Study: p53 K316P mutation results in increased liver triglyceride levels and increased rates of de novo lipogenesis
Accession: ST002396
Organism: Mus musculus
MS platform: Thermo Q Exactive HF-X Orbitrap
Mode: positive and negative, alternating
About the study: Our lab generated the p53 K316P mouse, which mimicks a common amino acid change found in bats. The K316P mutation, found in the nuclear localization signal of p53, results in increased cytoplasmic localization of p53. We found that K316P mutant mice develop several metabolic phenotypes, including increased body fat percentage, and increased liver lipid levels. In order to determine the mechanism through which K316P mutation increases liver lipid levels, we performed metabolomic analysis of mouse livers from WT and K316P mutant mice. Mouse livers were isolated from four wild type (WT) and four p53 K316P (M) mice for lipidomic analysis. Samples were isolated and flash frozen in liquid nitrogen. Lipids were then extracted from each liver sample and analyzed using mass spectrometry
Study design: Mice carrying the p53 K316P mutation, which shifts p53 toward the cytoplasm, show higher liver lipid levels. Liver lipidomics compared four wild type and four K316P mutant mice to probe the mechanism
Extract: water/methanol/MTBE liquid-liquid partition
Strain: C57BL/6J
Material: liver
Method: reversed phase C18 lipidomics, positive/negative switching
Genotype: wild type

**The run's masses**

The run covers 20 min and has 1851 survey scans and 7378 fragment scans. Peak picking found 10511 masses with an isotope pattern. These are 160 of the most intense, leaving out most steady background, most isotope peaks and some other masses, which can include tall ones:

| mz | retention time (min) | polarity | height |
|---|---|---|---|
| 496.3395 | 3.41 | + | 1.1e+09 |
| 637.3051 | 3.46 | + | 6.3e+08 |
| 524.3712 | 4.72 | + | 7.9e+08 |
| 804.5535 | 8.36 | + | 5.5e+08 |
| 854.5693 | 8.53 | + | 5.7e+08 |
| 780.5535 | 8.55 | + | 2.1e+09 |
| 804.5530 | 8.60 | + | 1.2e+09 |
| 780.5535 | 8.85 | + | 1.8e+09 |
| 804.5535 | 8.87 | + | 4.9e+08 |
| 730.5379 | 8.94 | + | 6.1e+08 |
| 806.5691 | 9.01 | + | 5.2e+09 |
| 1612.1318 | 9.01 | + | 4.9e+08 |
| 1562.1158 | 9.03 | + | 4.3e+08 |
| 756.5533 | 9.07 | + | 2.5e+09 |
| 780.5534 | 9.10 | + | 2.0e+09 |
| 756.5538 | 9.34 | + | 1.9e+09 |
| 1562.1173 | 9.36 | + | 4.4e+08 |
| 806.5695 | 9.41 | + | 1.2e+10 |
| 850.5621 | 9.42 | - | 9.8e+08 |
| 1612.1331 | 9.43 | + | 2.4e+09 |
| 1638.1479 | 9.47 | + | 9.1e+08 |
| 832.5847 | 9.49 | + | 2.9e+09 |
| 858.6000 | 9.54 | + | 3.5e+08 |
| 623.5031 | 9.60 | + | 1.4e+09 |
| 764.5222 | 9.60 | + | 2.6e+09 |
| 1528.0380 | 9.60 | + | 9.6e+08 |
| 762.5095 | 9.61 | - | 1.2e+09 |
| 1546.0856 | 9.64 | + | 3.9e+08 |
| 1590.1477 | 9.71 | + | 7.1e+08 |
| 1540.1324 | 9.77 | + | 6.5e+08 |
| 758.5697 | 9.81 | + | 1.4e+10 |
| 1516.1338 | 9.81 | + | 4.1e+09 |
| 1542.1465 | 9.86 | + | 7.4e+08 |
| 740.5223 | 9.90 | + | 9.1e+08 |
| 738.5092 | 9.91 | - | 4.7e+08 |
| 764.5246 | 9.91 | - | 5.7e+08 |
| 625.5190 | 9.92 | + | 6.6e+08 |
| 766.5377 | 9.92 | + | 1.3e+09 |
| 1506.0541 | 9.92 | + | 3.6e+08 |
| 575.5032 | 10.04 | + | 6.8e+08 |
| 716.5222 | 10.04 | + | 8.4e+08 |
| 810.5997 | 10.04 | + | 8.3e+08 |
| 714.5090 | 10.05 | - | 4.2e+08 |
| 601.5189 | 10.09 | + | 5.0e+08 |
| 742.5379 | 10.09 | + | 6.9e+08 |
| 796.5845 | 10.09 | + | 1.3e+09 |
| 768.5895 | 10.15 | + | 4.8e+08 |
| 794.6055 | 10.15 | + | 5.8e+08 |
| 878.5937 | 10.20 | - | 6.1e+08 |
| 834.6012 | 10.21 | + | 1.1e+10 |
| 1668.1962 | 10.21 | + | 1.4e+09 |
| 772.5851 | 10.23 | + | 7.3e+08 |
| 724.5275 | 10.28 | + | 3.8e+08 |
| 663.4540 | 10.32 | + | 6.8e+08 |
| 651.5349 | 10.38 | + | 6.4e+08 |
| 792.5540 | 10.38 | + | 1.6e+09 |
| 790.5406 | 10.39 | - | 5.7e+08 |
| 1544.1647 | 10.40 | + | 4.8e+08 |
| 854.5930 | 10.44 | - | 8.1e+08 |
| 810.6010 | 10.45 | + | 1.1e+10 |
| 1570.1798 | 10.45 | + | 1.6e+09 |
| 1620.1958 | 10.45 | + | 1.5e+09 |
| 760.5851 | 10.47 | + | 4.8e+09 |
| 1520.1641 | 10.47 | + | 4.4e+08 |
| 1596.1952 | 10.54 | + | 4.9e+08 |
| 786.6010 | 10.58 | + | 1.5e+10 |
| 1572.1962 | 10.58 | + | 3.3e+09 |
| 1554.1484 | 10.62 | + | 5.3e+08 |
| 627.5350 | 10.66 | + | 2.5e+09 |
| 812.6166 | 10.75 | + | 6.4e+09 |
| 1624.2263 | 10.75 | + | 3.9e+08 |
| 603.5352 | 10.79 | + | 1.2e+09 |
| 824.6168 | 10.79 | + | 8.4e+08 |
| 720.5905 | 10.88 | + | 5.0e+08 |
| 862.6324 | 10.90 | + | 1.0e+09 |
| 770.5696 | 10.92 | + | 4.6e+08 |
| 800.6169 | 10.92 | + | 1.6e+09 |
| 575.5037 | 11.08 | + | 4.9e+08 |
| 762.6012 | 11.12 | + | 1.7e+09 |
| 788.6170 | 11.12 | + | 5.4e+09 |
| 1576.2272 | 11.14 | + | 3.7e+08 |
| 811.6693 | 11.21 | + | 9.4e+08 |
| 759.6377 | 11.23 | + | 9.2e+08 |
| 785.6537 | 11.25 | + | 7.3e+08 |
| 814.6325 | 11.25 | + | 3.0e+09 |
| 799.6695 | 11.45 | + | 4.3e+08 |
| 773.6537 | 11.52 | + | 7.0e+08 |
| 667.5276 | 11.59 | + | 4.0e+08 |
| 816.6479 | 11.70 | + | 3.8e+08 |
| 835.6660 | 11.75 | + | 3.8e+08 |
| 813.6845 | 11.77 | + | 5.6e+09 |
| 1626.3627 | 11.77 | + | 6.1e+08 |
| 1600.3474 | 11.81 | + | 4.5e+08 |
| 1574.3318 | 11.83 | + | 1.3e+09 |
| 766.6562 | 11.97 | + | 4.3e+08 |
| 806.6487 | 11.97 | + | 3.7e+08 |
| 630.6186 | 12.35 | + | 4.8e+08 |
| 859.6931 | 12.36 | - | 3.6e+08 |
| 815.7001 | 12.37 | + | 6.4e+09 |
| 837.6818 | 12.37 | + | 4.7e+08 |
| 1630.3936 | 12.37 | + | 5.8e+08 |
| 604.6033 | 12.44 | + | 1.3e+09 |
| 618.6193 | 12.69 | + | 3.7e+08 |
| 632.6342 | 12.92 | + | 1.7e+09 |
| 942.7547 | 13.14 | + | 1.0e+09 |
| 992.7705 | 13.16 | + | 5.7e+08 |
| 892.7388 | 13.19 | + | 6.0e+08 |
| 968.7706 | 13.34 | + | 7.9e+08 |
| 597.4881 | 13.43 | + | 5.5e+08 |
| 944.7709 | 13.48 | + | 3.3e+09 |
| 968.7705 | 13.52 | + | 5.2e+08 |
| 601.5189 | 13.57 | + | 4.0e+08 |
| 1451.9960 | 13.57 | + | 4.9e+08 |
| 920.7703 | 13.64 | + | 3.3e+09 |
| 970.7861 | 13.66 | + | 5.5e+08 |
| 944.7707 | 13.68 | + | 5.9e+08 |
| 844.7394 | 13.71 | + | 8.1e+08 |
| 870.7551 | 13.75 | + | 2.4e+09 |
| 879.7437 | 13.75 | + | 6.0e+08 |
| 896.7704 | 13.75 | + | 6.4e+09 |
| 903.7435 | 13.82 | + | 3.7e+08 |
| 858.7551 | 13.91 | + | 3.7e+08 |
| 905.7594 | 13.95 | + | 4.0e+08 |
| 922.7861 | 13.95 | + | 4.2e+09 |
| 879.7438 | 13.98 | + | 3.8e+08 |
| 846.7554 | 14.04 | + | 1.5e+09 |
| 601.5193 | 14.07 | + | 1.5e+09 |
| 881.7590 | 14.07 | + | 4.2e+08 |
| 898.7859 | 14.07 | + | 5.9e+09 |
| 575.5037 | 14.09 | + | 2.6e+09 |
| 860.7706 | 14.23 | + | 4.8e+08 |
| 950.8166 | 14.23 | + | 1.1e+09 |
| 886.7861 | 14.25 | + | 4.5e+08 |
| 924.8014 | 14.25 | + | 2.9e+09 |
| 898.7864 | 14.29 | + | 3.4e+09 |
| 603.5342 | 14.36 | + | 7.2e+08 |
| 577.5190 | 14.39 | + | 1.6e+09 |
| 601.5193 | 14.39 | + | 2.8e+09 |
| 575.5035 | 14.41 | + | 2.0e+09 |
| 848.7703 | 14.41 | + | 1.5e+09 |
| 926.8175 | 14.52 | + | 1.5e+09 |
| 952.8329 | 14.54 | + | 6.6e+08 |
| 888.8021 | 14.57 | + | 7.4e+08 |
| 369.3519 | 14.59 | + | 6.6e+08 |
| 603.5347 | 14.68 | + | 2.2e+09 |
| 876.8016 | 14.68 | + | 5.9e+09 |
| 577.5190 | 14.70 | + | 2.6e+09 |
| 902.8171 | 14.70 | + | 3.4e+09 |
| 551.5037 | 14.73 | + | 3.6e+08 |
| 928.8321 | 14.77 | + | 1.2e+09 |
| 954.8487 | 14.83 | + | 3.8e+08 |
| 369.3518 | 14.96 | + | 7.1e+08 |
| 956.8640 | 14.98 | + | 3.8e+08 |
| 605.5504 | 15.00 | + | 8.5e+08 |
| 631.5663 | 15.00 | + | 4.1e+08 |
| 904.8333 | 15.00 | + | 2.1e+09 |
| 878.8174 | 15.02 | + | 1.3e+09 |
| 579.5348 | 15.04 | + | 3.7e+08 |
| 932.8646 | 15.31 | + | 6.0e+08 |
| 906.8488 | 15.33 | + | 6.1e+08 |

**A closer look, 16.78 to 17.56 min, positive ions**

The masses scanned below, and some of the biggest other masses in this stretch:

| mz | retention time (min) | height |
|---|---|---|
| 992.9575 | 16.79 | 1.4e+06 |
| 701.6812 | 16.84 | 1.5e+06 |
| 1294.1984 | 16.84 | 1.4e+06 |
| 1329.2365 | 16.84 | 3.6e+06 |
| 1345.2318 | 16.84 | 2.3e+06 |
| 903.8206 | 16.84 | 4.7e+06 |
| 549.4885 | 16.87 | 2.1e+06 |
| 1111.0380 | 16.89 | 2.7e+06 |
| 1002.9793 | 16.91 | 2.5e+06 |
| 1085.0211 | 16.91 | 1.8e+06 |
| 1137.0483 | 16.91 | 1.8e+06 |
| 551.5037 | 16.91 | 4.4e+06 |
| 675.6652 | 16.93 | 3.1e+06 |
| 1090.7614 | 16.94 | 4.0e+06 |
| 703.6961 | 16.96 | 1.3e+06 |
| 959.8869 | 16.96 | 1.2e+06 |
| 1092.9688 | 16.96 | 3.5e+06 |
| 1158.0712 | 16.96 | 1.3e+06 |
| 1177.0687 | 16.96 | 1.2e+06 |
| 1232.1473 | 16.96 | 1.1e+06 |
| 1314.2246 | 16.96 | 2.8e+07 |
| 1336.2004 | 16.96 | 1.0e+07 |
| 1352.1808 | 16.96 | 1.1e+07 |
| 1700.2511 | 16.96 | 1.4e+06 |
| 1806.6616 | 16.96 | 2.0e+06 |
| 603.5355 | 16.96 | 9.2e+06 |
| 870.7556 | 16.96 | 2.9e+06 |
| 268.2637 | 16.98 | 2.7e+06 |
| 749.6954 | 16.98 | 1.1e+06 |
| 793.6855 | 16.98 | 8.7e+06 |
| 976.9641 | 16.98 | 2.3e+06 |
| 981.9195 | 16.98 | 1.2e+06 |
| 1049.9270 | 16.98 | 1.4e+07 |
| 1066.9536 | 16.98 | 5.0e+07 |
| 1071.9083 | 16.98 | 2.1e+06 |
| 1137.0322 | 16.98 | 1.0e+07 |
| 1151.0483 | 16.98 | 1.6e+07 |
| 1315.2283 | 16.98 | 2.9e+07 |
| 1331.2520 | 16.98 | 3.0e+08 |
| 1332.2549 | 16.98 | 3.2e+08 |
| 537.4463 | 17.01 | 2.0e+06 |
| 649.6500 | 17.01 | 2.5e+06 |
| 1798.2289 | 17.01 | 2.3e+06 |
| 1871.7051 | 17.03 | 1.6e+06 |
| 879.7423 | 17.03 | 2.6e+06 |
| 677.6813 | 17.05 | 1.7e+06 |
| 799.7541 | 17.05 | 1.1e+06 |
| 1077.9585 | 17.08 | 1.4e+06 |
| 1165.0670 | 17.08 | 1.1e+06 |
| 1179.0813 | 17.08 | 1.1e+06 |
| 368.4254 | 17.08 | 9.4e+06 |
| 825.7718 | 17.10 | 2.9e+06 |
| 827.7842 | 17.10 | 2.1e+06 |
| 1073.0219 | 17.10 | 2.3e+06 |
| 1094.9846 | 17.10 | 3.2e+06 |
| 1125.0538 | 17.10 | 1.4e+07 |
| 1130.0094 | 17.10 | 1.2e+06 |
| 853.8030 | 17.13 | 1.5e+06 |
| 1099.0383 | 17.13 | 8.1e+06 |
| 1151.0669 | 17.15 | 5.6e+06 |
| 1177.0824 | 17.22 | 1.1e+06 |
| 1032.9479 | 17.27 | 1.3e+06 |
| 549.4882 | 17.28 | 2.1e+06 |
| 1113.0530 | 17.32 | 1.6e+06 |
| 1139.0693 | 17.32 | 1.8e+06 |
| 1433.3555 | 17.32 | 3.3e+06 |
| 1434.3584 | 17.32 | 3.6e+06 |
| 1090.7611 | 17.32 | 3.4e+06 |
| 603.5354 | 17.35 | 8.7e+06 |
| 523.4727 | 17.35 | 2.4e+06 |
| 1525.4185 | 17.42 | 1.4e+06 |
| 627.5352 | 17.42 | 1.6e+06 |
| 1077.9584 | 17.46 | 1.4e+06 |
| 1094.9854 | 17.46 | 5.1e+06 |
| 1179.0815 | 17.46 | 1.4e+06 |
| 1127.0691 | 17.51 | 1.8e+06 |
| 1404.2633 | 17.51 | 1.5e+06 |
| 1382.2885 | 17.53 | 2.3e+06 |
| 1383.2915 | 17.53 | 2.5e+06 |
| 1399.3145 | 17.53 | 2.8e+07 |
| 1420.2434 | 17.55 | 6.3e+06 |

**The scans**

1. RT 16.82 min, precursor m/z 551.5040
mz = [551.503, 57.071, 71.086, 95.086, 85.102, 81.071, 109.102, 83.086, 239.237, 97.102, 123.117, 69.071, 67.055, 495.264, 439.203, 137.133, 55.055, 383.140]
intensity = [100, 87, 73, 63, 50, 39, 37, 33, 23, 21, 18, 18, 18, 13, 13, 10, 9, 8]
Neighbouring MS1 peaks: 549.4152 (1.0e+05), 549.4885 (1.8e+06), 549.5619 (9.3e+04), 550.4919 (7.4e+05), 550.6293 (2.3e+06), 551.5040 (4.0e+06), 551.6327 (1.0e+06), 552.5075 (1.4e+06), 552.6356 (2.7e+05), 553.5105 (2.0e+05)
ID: Composition C35H67O4+; not identified further. Confidence 1.00. Class: Glycerolipids.
Fragment ions:
55.055 C4H7+
57.071 C4H9+
67.055 C5H7+
69.071 C5H9+
71.086 C5H11+
81.071 C6H9+
83.086 C6H11+
85.102 C6H13+
95.086 C7H11+
97.102 C7H13+
109.102 C8H13+
123.117 C9H15+
137.133 C10H17+
239.237 C16H31O+
551.503 C35H67O4+ (precursor)

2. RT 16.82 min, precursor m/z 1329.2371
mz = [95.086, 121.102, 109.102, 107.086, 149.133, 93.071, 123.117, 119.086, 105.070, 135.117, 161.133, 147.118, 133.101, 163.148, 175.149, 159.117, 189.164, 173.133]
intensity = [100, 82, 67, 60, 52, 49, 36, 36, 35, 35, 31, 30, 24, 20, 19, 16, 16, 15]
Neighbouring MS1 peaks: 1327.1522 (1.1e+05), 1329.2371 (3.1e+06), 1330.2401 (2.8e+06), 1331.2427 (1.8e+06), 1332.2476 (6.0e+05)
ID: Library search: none. No confident formula. By mass alone: 173.133 C13H17+, 163.148 C12H19+, 161.133 C12H17+, 159.117 C12H15+, 149.133 C11H17+, 147.118 C11H15+, 135.117 C10H15+, 133.101 C10H13+, 123.117 C9H15+, 121.102 C9H13+, 119.086 C9H11+, 109.102 C8H13+, 107.086 C8H11+, 105.070 C8H9+, 95.086 C7H11+, 93.071 C7H9+.

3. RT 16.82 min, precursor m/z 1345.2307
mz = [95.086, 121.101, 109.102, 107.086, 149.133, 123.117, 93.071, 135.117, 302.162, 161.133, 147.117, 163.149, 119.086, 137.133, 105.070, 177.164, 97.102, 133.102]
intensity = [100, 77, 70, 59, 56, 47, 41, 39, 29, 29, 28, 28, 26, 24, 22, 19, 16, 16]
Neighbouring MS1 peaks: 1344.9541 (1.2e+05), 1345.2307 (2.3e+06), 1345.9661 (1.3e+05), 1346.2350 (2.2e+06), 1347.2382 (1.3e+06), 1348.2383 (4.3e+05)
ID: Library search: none. No confident formula. By mass alone: 163.149 C12H19+, 161.133 C12H17+, 149.133 C11H17+, 147.117 C11H15+, 137.133 C10H17+, 135.117 C10H15+, 133.102 C10H13+, 123.117 C9H15+, 121.101 C9H13+, 119.086 C9H11+, 109.102 C8H13+, 107.086 C8H11+, 105.070 C8H9+, 97.102 C7H13+, 95.086 C7H11+, 93.071 C7H9+.

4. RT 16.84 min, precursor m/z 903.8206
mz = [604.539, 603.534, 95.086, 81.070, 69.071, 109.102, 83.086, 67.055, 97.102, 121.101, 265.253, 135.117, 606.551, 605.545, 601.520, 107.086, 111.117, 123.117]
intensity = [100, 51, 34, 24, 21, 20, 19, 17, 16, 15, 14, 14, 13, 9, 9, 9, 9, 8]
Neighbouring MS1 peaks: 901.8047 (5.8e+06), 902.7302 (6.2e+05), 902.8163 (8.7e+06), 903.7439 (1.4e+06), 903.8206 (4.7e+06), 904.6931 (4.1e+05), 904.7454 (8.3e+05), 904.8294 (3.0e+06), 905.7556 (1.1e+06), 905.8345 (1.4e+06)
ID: Composition C57H108NO6+; not identified further. Confidence 0.96. Class: Glycerolipids. The selected precursor is its M+1 isotope peak.

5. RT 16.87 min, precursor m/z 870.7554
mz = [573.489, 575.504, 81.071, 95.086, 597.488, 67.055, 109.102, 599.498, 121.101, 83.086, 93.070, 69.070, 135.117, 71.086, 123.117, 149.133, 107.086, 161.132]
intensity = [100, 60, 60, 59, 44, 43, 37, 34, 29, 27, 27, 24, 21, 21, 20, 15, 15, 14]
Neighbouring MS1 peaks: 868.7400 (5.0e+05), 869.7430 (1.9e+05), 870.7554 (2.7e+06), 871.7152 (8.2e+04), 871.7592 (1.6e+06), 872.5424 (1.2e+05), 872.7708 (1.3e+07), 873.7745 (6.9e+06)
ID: triacylglycerol; TG 52:5; C55H96O6; [M+NH4]+.
Fragment ions:
67.055 C5H7+
69.070 C5H9+
71.086 C5H11+
81.071 C6H9+
83.086 C6H11+
93.070 C7H9+
95.086 C7H11+
107.086 C8H11+
109.102 C8H13+
121.101 C9H13+
123.117 C9H15+
135.117 C10H15+
149.133 C11H17+
573.489 C37H65O4+
575.504 C37H67O4+
597.488 C39H65O4+

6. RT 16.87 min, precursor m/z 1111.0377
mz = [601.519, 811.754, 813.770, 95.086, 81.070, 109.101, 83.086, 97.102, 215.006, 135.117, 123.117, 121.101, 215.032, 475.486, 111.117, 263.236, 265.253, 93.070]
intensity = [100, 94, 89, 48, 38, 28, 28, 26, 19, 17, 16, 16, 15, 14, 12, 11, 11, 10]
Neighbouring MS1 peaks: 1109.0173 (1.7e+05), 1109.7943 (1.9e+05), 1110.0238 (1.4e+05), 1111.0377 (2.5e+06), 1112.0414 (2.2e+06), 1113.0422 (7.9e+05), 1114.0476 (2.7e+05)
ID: Composition C72H136NO6+; not identified further. Confidence 0.92. Class: Glycerolipids.
Fragment ions:
81.070 C6H9+
83.086 C6H11+
93.070 C7H9+
95.086 C7H11+
97.102 C7H13+
109.101 C8H13+
111.117 C8H15+
121.101 C9H13+
123.117 C9H15+
135.117 C10H15+
265.253 C18H33O+
811.754 C54H99O4+
813.770 C54H101O4+

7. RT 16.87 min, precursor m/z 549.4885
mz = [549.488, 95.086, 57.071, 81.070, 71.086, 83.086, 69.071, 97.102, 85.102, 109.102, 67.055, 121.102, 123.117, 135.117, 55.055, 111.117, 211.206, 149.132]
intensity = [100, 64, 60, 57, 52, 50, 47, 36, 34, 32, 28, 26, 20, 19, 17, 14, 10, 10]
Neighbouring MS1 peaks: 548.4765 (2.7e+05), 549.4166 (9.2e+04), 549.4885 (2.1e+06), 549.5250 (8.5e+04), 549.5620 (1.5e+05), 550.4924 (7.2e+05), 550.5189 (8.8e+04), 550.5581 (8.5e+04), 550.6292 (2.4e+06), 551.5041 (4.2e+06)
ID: Ion C35H65O4+, likely [M+H-H2O]+ of C35H66O5; structure open. Confidence 0.97. Class: Glycerolipids.
Fragment ions:
55.055 C4H7+
57.071 C4H9+
67.055 C5H7+
69.071 C5H9+
71.086 C5H11+
81.070 C6H9+
83.086 C6H11+
85.102 C6H13+
95.086 C7H11+
97.102 C7H13+
109.102 C8H13+
111.117 C8H15+
121.102 C9H13+
123.117 C9H15+
135.117 C10H15+
149.132 C11H17+
211.206 C14H27O+
549.488 C35H65O4+ (precursor)

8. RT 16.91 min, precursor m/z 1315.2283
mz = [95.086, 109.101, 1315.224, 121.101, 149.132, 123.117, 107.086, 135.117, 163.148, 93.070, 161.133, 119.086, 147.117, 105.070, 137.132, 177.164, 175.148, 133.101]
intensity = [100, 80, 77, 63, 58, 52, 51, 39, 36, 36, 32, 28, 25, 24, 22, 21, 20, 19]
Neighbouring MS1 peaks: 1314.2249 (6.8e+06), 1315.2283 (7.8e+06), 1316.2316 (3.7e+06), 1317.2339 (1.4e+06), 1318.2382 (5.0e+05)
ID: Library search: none. No confident formula. By mass alone: 163.148 C12H19+, 161.133 C12H17+, 149.132 C11H17+, 147.117 C11H15+, 137.132 C10H17+, 135.117 C10H15+, 133.101 C10H13+, 123.117 C9H15+, 121.101 C9H13+, 119.086 C9H11+, 109.101 C8H13+, 107.086 C8H11+, 105.070 C8H9+, 95.086 C7H11+, 93.070 C7H9+.

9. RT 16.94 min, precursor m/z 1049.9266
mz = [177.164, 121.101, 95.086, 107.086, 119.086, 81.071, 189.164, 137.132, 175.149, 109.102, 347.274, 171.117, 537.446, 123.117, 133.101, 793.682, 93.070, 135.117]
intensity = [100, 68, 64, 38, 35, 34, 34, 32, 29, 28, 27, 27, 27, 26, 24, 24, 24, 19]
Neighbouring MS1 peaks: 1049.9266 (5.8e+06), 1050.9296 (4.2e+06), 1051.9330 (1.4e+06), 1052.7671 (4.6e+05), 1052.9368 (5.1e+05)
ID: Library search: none. No confident formula. By mass alone: 171.117 C13H15+, 137.132 C10H17+, 135.117 C10H15+, 133.101 C10H13+, 123.117 C9H15+, 121.101 C9H13+, 119.086 C9H11+, 109.102 C8H13+, 107.086 C8H11+, 95.086 C7H11+, 93.070 C7H9+, 81.071 C6H9+.

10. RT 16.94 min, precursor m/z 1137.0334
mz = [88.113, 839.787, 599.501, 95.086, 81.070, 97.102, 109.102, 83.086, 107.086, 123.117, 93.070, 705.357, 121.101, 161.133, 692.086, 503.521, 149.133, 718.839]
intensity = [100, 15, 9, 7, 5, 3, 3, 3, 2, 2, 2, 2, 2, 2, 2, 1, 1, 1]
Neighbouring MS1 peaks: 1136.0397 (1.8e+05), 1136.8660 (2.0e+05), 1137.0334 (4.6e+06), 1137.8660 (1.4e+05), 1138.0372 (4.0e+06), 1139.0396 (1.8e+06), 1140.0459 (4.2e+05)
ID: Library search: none. No confident formula. By mass alone: 95.086 C7H11+, 88.113 C5H14N+, 81.070 C6H9+.

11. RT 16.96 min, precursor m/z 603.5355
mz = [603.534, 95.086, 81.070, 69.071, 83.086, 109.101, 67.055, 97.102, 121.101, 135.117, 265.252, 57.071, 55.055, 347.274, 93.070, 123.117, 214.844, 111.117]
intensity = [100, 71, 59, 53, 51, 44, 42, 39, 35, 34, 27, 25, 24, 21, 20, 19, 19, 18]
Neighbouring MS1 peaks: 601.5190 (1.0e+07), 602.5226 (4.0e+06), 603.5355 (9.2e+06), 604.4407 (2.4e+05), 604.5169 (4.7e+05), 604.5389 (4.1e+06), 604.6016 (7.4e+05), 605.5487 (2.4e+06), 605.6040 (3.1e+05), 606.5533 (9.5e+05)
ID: Ion C39H71O4+, likely [M+H-H2O]+ of C39H72O5; structure open. Confidence 0.94. Class: Glycerolipids.
Fragment ions:
55.055 C4H7+
57.071 C4H9+
67.055 C5H7+
69.071 C5H9+
81.070 C6H9+
83.086 C6H11+
93.070 C7H9+
95.086 C7H11+
97.102 C7H13+
109.101 C8H13+
111.117 C8H15+
121.101 C9H13+
123.117 C9H15+
135.117 C10H15+
603.534 C39H71O4+ (precursor)

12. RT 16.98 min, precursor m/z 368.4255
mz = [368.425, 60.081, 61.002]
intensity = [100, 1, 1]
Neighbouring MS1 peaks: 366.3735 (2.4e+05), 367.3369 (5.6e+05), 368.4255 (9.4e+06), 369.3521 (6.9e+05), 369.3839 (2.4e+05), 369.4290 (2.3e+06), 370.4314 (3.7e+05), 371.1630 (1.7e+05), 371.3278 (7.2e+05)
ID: [M]+ of C25H54N; a weak lead is docosyl(trimethyl)azanium, CCCCCCCCCCCCCCCCCCCCCC[N+](C)(C)C or something close to it. Confidence 0.51. Class: Organonitrogen compounds.
Fragment ions:
60.081 C3H10N+
368.425 C25H54N+ (precursor)
Ranked candidates for C25H54N [M]+:
34% docosyl(trimethyl)azanium, CCCCCCCCCCCCCCCCCCCCCC[N+](C)(C)C
66% not listed

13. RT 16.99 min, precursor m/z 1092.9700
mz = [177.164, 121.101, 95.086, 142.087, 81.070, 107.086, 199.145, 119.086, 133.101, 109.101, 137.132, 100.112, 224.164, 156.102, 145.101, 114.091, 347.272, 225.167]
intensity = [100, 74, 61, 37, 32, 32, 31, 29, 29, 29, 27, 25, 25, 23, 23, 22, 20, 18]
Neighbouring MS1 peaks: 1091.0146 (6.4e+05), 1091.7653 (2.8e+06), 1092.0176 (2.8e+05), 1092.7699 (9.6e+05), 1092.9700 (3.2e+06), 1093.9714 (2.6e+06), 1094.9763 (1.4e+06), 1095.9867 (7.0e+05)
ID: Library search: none. No confident formula. By mass alone: 145.101 C11H13+, 142.087 C7H12NO2+, 137.132 C10H17+, 133.101 C10H13+, 121.101 C9H13+, 119.086 C9H11+, 109.101 C8H13+, 107.086 C8H11+, 100.112 C6H14N+, 95.086 C7H11+, 81.070 C6H9+.

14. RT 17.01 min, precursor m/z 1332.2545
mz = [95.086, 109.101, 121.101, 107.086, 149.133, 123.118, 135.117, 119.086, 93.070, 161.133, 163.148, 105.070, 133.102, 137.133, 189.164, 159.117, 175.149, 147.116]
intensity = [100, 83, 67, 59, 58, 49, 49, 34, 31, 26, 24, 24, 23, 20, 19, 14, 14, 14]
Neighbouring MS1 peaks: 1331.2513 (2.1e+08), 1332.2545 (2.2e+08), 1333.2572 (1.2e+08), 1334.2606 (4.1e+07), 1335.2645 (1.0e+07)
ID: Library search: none. No confident formula. By mass alone: 163.148 C12H19+, 161.133 C12H17+, 159.117 C12H15+, 149.133 C11H17+, 137.133 C10H17+, 135.117 C10H15+, 133.102 C10H13+, 123.118 C9H15+, 121.101 C9H13+, 119.086 C9H11+, 109.101 C8H13+, 107.086 C8H11+, 105.070 C8H9+, 95.086 C7H11+, 93.070 C7H9+.

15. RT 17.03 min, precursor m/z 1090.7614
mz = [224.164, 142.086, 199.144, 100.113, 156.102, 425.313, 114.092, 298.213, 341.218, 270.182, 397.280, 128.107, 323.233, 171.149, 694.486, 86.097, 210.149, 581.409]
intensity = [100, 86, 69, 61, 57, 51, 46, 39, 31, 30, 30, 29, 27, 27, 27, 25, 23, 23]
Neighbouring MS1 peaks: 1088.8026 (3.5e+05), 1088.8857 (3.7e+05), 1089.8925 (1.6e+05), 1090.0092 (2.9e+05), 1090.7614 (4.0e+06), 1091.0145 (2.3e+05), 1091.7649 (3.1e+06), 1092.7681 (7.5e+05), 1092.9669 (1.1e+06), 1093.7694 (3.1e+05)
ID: Ion C55H100N11O11+, likely [M+H]+ of C55H99N11O11; structure open. Confidence 0.78.
Fragment ions:
86.097 C5H12N+
100.113 C6H14N+
114.092 C6H12NO+
128.107 C7H14NO+
142.086 C7H12NO2+
156.102 C8H14NO2+
171.149 C9H19N2O+
199.144 C10H19N2O2+
210.149 C12H20NO2+
224.164 C13H22NO2+
270.182 C13H24N3O3+
298.213 C15H28N3O3+
323.233 C18H31N2O3+
Ranked candidates for C55H99N11O11 [M+H]+:
17% CCC1NC(=O)CN(C)C(=O)C(C(C)C)N(C)C(=O)C(CC(C)C)N(C)C(=O)C(CC(C)C)N(C)C(=O)C(C)NC(=O)C(C)NC(=O)C(CC(C)C)N(C)C(=O)C(C(C)C)NC(=O)C(CC(C)C)N(C)C(=O)CN(C)C1=O
83% not listed

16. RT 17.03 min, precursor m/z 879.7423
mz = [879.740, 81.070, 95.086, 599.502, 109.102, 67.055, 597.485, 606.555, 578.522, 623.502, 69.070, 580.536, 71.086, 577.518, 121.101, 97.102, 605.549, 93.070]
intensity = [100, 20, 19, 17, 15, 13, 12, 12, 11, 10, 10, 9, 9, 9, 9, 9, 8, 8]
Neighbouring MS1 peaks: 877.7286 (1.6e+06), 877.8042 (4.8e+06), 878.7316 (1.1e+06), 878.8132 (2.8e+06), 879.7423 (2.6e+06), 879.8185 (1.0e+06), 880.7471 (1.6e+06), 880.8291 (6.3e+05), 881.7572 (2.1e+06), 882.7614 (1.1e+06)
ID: Ion C55H100NaO6+, likely [M+Na]+ of C55H100O6; structure open. Confidence 0.88. Class: Glycerolipids. A better scan would help confirm this.
Fragment ions:
67.055 C5H7+
69.070 C5H9+
71.086 C5H11+
81.070 C6H9+
93.070 C7H9+
95.086 C7H11+
97.102 C7H13+
109.102 C8H13+
121.101 C9H13+
577.518 C35H70NaO4+
599.502 C37H68NaO4+
605.549 C37H74NaO4+
623.502 C39H68NaO4+
879.740 C55H100NaO6+ (precursor)

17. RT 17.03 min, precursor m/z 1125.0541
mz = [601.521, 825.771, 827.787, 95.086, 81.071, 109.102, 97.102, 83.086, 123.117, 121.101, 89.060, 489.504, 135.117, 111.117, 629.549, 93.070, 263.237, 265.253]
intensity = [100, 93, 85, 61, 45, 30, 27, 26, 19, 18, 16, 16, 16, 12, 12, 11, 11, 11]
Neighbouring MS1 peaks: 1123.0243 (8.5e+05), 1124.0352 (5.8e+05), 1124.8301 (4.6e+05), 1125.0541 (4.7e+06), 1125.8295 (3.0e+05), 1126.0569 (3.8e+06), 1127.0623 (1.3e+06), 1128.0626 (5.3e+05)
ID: Tentative composition C73H138NO6+. Confidence 0.80.
Fragment ions:
81.071 C6H9+
83.086 C6H11+
93.070 C7H9+
95.086 C7H11+
97.102 C7H13+
109.102 C8H13+
111.117 C8H15+
121.101 C9H13+
123.117 C9H15+
135.117 C10H15+
263.237 C18H31O+
265.253 C18H33O+
489.504 C34H65O+
825.771 C55H101O4+
827.787 C55H103O4+

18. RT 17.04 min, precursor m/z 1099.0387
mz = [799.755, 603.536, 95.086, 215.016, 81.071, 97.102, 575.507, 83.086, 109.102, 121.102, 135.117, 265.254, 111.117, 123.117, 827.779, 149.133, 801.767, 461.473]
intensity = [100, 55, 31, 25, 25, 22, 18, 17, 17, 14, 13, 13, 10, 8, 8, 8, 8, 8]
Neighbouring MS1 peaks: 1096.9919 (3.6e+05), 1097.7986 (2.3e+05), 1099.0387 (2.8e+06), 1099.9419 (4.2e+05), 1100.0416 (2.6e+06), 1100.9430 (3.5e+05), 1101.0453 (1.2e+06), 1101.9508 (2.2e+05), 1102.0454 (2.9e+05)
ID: Tentative composition C71H136NO6+.
Fragment ions:
81.071 C6H9+
83.086 C6H11+
95.086 C7H11+
97.102 C7H13+
109.102 C8H13+
111.117 C8H15+
121.102 C9H13+
123.117 C9H15+
135.117 C10H15+
149.133 C11H17+
265.254 C18H33O+
461.473 C32H61O+
799.755 C53H99O4+

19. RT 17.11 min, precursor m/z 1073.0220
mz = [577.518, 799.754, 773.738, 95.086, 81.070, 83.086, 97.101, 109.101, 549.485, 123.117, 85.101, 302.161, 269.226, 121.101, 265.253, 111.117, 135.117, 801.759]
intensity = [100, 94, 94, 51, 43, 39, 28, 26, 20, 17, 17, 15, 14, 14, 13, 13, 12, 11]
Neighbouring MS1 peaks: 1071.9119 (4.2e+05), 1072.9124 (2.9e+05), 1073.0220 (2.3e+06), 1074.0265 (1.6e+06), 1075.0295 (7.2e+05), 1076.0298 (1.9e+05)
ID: Composition C69H134NO6+; not identified further. Confidence 0.99. Class: Glycerolipids.
Fragment ions:
81.070 C6H9+
83.086 C6H11+
85.101 C6H13+
95.086 C7H11+
97.101 C7H13+
109.101 C8H13+
111.117 C8H15+
121.101 C9H13+
123.117 C9H15+
135.117 C10H15+
265.253 C18H33O+
302.161 C14H24NO6+
773.738 C51H97O4+
799.754 C53H99O4+

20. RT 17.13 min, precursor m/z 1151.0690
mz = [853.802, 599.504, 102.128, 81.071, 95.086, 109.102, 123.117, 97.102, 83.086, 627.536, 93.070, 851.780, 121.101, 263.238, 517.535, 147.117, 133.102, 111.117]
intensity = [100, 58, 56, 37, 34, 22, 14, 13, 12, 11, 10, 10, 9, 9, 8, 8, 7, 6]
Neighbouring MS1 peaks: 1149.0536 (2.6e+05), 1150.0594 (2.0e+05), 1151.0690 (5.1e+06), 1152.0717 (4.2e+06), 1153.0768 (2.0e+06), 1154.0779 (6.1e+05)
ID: Tentative composition C75H140NO6+. Confidence 0.68.
Fragment ions:
81.071 C6H9+
83.086 C6H11+
93.070 C7H9+
95.086 C7H11+
97.102 C7H13+
109.102 C8H13+
111.117 C8H15+
121.101 C9H13+
123.117 C9H15+
133.102 C10H13+
147.117 C11H15+
263.238 C18H31O+
517.535 C36H69O+
853.802 C57H105O4+

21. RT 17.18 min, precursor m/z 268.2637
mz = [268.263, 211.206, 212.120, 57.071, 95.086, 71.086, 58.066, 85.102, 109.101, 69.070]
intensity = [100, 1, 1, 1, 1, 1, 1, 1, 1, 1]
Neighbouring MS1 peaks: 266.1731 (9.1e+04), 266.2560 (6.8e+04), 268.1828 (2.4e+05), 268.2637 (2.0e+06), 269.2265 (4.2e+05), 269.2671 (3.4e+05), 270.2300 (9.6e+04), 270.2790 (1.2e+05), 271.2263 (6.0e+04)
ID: Composition C17H34NO+; not identified further. Confidence 1.00.
Fragment ions:
57.071 C4H9+
58.066 C3H8N+
69.070 C5H9+
71.086 C5H11+
85.102 C6H13+
95.086 C7H11+
109.101 C8H13+
211.206 C14H27O+ (C3H7N lost)
268.263 C17H34NO+ (precursor)

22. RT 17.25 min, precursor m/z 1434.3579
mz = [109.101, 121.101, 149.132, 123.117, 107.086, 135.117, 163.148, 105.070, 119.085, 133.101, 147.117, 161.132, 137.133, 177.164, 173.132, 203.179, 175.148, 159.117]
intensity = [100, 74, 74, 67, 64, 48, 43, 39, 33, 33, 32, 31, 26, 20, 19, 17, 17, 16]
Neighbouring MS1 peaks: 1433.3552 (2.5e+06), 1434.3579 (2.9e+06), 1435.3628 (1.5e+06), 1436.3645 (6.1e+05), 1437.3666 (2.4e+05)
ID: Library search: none. No confident formula. By mass alone: 173.132 C13H17+, 161.132 C12H17+, 159.117 C12H15+, 149.132 C11H17+, 147.117 C11H15+, 137.133 C10H17+, 135.117 C10H15+, 133.101 C10H13+, 123.117 C9H15+, 121.101 C9H13+, 119.085 C9H11+, 109.101 C8H13+, 107.086 C8H11+, 105.070 C8H9+.

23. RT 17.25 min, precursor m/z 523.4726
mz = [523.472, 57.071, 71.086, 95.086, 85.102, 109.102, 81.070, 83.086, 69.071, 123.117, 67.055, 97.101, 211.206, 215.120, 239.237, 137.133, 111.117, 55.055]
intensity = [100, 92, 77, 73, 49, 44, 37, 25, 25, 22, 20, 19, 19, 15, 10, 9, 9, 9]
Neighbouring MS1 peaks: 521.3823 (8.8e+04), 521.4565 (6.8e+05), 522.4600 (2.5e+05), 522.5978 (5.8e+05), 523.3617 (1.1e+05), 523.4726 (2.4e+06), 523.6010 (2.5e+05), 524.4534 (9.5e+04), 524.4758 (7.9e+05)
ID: Ion C33H63O4+, likely [M+H-H2O]+ of C33H64O5; structure open. Confidence 0.94. Class: Glycerolipids.
Fragment ions:
55.055 C4H7+
57.071 C4H9+
67.055 C5H7+
69.071 C5H9+
71.086 C5H11+
81.070 C6H9+
83.086 C6H11+
85.102 C6H13+
95.086 C7H11+
97.101 C7H13+
109.102 C8H13+
111.117 C8H15+
123.117 C9H15+
137.133 C10H17+
211.206 C14H27O+
239.237 C16H31O+
523.472 C33H63O4+ (precursor)

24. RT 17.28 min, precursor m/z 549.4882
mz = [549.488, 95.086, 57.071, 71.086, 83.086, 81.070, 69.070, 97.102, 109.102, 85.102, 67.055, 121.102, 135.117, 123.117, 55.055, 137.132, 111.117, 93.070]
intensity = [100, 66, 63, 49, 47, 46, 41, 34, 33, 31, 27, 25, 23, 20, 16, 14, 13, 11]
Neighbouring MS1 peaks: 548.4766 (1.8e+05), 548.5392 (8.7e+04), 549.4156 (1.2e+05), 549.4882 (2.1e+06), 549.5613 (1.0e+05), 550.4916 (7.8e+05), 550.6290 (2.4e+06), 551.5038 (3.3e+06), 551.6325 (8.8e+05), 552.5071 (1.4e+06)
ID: Ion C35H65O4+, likely [M+H-H2O]+ of C35H66O5; structure open. Confidence 0.96. Class: Glycerolipids.
Fragment ions:
55.055 C4H7+
57.071 C4H9+
67.055 C5H7+
69.070 C5H9+
71.086 C5H11+
81.070 C6H9+
83.086 C6H11+
85.102 C6H13+
93.070 C7H9+
95.086 C7H11+
97.102 C7H13+
109.102 C8H13+
111.117 C8H15+
121.102 C9H13+
123.117 C9H15+
135.117 C10H15+
137.132 C10H17+
549.488 C35H65O4+ (precursor)

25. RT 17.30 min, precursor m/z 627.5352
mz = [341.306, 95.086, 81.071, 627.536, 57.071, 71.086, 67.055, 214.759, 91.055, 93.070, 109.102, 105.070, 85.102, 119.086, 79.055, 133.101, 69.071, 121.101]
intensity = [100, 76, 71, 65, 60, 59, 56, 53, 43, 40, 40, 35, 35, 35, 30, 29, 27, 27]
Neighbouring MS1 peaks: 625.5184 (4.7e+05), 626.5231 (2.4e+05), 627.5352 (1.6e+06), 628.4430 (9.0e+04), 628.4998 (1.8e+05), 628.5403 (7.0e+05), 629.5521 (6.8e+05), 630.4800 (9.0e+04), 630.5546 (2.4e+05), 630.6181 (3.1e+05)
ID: Tentative composition C41H71O4+. Confidence 0.51.
Fragment ions:
57.071 C4H9+
67.055 C5H7+
69.071 C5H9+
71.086 C5H11+
79.055 C6H7+
81.071 C6H9+
85.102 C6H13+
91.055 C7H7+
93.070 C7H9+
95.086 C7H11+
105.070 C8H9+
109.102 C8H13+
119.086 C9H11+
121.101 C9H13+
133.101 C10H13+
341.306 C21H41O3+
627.536 C41H71O4+ (precursor)

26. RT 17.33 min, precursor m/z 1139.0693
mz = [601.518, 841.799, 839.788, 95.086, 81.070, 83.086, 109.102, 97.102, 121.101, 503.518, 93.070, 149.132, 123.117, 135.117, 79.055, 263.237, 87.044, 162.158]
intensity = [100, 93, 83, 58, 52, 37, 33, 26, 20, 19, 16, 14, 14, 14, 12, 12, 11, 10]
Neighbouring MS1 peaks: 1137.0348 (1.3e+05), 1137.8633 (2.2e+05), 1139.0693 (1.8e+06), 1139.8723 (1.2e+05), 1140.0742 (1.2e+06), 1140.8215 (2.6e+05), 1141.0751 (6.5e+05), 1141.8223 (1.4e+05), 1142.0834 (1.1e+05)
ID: Tentative composition C74H140NO6+. Confidence 0.57.
Fragment ions:
79.055 C6H7+
81.070 C6H9+
83.086 C6H11+
87.044 C4H7O2+
93.070 C7H9+
95.086 C7H11+
97.102 C7H13+
109.102 C8H13+
121.101 C9H13+
123.117 C9H15+
135.117 C10H15+
149.132 C11H17+
263.237 C18H31O+
503.518 C35H67O+
839.788 C56H103O4+

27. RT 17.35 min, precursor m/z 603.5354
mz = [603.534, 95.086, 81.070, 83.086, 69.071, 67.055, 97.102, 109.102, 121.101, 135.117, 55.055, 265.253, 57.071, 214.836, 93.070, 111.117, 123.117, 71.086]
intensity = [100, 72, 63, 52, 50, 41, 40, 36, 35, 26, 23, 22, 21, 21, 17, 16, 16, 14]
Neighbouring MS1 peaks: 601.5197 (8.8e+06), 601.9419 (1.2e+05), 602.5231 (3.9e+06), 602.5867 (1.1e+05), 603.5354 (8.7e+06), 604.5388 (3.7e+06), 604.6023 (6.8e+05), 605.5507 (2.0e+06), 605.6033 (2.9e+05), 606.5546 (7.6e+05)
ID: Ion C39H71O4+, likely [M+H-H2O]+ of C39H72O5; structure open. Confidence 0.95. Class: Glycerolipids.
Fragment ions:
55.055 C4H7+
57.071 C4H9+
67.055 C5H7+
69.071 C5H9+
71.086 C5H11+
81.070 C6H9+
83.086 C6H11+
93.070 C7H9+
95.086 C7H11+
97.102 C7H13+
109.102 C8H13+
111.117 C8H15+
121.101 C9H13+
123.117 C9H15+
135.117 C10H15+
265.253 C18H33O+
603.534 C39H71O4+ (precursor)

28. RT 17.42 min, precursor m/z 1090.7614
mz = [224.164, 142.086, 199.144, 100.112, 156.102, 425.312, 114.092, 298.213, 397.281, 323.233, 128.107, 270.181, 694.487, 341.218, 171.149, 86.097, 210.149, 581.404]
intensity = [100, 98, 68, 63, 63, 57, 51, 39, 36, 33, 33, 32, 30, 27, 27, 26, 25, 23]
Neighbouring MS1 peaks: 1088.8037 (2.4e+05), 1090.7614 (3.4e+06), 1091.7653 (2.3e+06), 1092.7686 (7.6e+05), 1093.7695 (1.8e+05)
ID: Ion C55H100N11O11+, likely [M+H]+ of C55H99N11O11; structure open. Confidence 0.78.
Fragment ions:
86.097 C5H12N+
100.112 C6H14N+
114.092 C6H12NO+
128.107 C7H14NO+
142.086 C7H12NO2+
156.102 C8H14NO2+
171.149 C9H19N2O+
199.144 C10H19N2O2+
210.149 C12H20NO2+
Ranked candidates for C55H99N11O11 [M+H]+:
17% CCC1NC(=O)CN(C)C(=O)C(C(C)C)N(C)C(=O)C(CC(C)C)N(C)C(=O)C(CC(C)C)N(C)C(=O)C(C)NC(=O)C(C)NC(=O)C(CC(C)C)N(C)C(=O)C(C(C)C)NC(=O)C(CC(C)C)N(C)C(=O)CN(C)C1=O
83% not listed

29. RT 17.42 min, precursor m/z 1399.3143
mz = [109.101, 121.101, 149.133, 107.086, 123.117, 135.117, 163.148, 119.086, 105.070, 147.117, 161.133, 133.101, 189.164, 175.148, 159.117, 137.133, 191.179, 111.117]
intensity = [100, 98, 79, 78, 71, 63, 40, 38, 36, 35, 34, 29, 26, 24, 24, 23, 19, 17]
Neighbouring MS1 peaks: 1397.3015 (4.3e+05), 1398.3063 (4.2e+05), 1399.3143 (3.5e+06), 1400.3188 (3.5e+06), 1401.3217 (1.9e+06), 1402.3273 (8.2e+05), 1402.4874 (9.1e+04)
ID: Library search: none. No confident formula. By mass alone: 163.148 C12H19+, 161.133 C12H17+, 159.117 C12H15+, 149.133 C11H17+, 147.117 C11H15+, 137.133 C10H17+, 135.117 C10H15+, 133.101 C10H13+, 123.117 C9H15+, 121.101 C9H13+, 119.086 C9H11+, 111.117 C8H15+, 109.101 C8H13+, 107.086 C8H11+, 105.070 C8H9+.

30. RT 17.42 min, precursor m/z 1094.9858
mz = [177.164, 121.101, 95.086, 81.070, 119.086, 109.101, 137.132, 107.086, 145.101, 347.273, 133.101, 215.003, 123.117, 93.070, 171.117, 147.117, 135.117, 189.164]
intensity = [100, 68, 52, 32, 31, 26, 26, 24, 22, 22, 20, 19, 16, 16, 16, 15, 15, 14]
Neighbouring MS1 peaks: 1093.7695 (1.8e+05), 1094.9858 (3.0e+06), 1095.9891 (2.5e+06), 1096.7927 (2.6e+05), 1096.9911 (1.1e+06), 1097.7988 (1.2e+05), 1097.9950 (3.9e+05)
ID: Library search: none. No confident formula. By mass alone: 171.117 C13H15+, 147.117 C11H15+, 145.101 C11H13+, 137.132 C10H17+, 135.117 C10H15+, 133.101 C10H13+, 123.117 C9H15+, 121.101 C9H13+, 119.086 C9H11+, 109.101 C8H13+, 107.086 C8H11+, 95.086 C7H11+, 93.070 C7H9+, 81.070 C6H9+.

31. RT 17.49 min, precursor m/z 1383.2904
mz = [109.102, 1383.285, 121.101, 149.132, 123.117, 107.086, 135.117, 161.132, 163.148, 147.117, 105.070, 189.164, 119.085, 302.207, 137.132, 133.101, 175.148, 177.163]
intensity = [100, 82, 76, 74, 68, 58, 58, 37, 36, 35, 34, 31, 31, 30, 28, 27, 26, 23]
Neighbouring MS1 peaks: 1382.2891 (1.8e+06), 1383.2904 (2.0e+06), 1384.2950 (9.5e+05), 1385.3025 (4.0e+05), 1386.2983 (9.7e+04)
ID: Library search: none. No confident formula. By mass alone: 163.148 C12H19+, 161.132 C12H17+, 149.132 C11H17+, 147.117 C11H15+, 135.117 C10H15+, 133.101 C10H13+, 123.117 C9H15+, 121.101 C9H13+, 119.085 C9H11+, 109.102 C8H13+, 107.086 C8H11+, 105.070 C8H9+.

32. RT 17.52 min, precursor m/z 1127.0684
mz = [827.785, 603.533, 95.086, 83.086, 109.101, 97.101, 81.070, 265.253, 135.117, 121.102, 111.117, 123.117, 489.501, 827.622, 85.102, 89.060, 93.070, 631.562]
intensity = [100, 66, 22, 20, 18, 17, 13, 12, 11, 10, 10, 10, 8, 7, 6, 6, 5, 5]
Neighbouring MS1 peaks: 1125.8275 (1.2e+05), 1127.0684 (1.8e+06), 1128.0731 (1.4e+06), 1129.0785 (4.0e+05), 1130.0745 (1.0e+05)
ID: Tentative composition C73H140NO6+.
Fragment ions:
81.070 C6H9+
83.086 C6H11+
85.102 C6H13+
93.070 C7H9+
95.086 C7H11+
97.101 C7H13+
109.101 C8H13+
111.117 C8H15+
121.102 C9H13+
123.117 C9H15+
135.117 C10H15+
265.253 C18H33O+
827.785 C55H103O4+

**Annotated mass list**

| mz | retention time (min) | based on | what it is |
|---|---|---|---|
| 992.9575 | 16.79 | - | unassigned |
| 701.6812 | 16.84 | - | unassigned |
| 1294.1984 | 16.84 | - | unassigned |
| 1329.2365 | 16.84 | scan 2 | unassigned |
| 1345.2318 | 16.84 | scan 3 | unassigned |
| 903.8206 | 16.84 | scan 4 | perhaps an isotope peak of C57H108NO6+ |
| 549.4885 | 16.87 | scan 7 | probably C35H66O5 [M+H-H2O]+ |
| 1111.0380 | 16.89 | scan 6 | C72H136NO6+ |
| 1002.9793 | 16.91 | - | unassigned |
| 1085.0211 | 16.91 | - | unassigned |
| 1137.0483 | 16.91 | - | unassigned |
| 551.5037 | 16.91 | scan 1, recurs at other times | C35H67O4+ (perhaps background, or a peak's tail) |
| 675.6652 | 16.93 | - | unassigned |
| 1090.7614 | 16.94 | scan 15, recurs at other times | probably C55H99N11O11 [M+H]+ (perhaps background, or a peak's tail) |
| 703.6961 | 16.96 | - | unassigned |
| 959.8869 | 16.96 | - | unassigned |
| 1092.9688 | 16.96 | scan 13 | unassigned |
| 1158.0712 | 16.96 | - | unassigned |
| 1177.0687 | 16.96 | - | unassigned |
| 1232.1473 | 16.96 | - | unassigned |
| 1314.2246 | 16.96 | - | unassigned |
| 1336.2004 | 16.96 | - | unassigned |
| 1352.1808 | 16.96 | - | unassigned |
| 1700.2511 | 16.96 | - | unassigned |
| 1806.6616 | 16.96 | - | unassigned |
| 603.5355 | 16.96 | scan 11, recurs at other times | probably C39H72O5 [M+H-H2O]+ (perhaps background, or a peak's tail) |
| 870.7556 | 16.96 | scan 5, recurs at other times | TG 52:5, C55H96O6 [M+NH4]+ (perhaps background, or a peak's tail) |
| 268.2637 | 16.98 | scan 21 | C17H34NO+ |
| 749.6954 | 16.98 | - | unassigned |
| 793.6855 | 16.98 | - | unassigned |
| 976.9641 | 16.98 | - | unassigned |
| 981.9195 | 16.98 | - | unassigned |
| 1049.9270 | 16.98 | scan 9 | unassigned |
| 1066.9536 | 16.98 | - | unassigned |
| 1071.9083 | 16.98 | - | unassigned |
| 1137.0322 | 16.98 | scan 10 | unassigned |
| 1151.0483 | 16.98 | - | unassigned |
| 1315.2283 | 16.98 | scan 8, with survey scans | probably an isotope peak of 1314.2246 |
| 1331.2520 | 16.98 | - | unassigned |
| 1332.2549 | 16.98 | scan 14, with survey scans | probably an isotope peak of 1331.2520 |
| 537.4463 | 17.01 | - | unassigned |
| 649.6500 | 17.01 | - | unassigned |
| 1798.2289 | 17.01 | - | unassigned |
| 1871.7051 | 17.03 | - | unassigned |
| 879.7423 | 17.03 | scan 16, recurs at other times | probably C55H100O6 [M+Na]+ (perhaps background, or a peak's tail) |
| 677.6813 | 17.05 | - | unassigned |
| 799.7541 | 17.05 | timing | probably an in-source fragment of the molecule that gives 1073.0219 (C69H134NO6+) |
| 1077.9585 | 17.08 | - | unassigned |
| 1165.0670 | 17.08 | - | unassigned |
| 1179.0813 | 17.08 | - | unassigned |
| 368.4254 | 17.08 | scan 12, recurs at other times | tentatively docosyl(trimethyl)azanium or an isomer, C25H54N [M]+, usually a lab contaminant (perhaps background, or a peak's tail) |
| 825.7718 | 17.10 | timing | probably an in-source fragment of the molecule that gives 1125.0538 (tentatively C73H138NO6+) |
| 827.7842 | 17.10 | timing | probably an in-source fragment of the molecule that gives 1125.0538 (tentatively C73H138NO6+) |
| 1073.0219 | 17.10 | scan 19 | C69H134NO6+ |
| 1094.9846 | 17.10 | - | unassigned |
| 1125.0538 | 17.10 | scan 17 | tentatively C73H138NO6+ |
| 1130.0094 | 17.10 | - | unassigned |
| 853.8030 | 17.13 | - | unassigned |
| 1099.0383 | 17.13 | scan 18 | tentatively C71H136NO6+ |
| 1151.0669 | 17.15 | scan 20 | tentatively C75H140NO6+ |
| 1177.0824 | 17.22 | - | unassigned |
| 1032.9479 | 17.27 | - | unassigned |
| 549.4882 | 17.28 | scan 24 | probably C35H66O5 [M+H-H2O]+ |
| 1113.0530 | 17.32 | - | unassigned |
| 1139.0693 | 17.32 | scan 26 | tentatively C74H140NO6+ |
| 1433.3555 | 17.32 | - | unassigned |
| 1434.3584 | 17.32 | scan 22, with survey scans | probably an isotope peak of 1433.3555 |
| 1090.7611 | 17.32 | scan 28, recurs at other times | probably C55H99N11O11 [M+H]+ (perhaps background, or a peak's tail) |
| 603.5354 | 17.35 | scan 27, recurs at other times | probably C39H72O5 [M+H-H2O]+ (perhaps background, or a peak's tail) |
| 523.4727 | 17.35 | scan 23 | probably C33H64O5 [M+H-H2O]+ |
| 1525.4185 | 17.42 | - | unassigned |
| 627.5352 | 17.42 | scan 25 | tentatively C41H71O4+ |
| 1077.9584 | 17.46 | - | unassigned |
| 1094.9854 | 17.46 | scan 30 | unassigned |
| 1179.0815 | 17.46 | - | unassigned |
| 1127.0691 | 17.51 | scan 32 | tentatively C73H140NO6+ |
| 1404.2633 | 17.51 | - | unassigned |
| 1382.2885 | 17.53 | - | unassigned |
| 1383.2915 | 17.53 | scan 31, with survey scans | probably an isotope peak of 1382.2885 |
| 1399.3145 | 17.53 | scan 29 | unassigned |
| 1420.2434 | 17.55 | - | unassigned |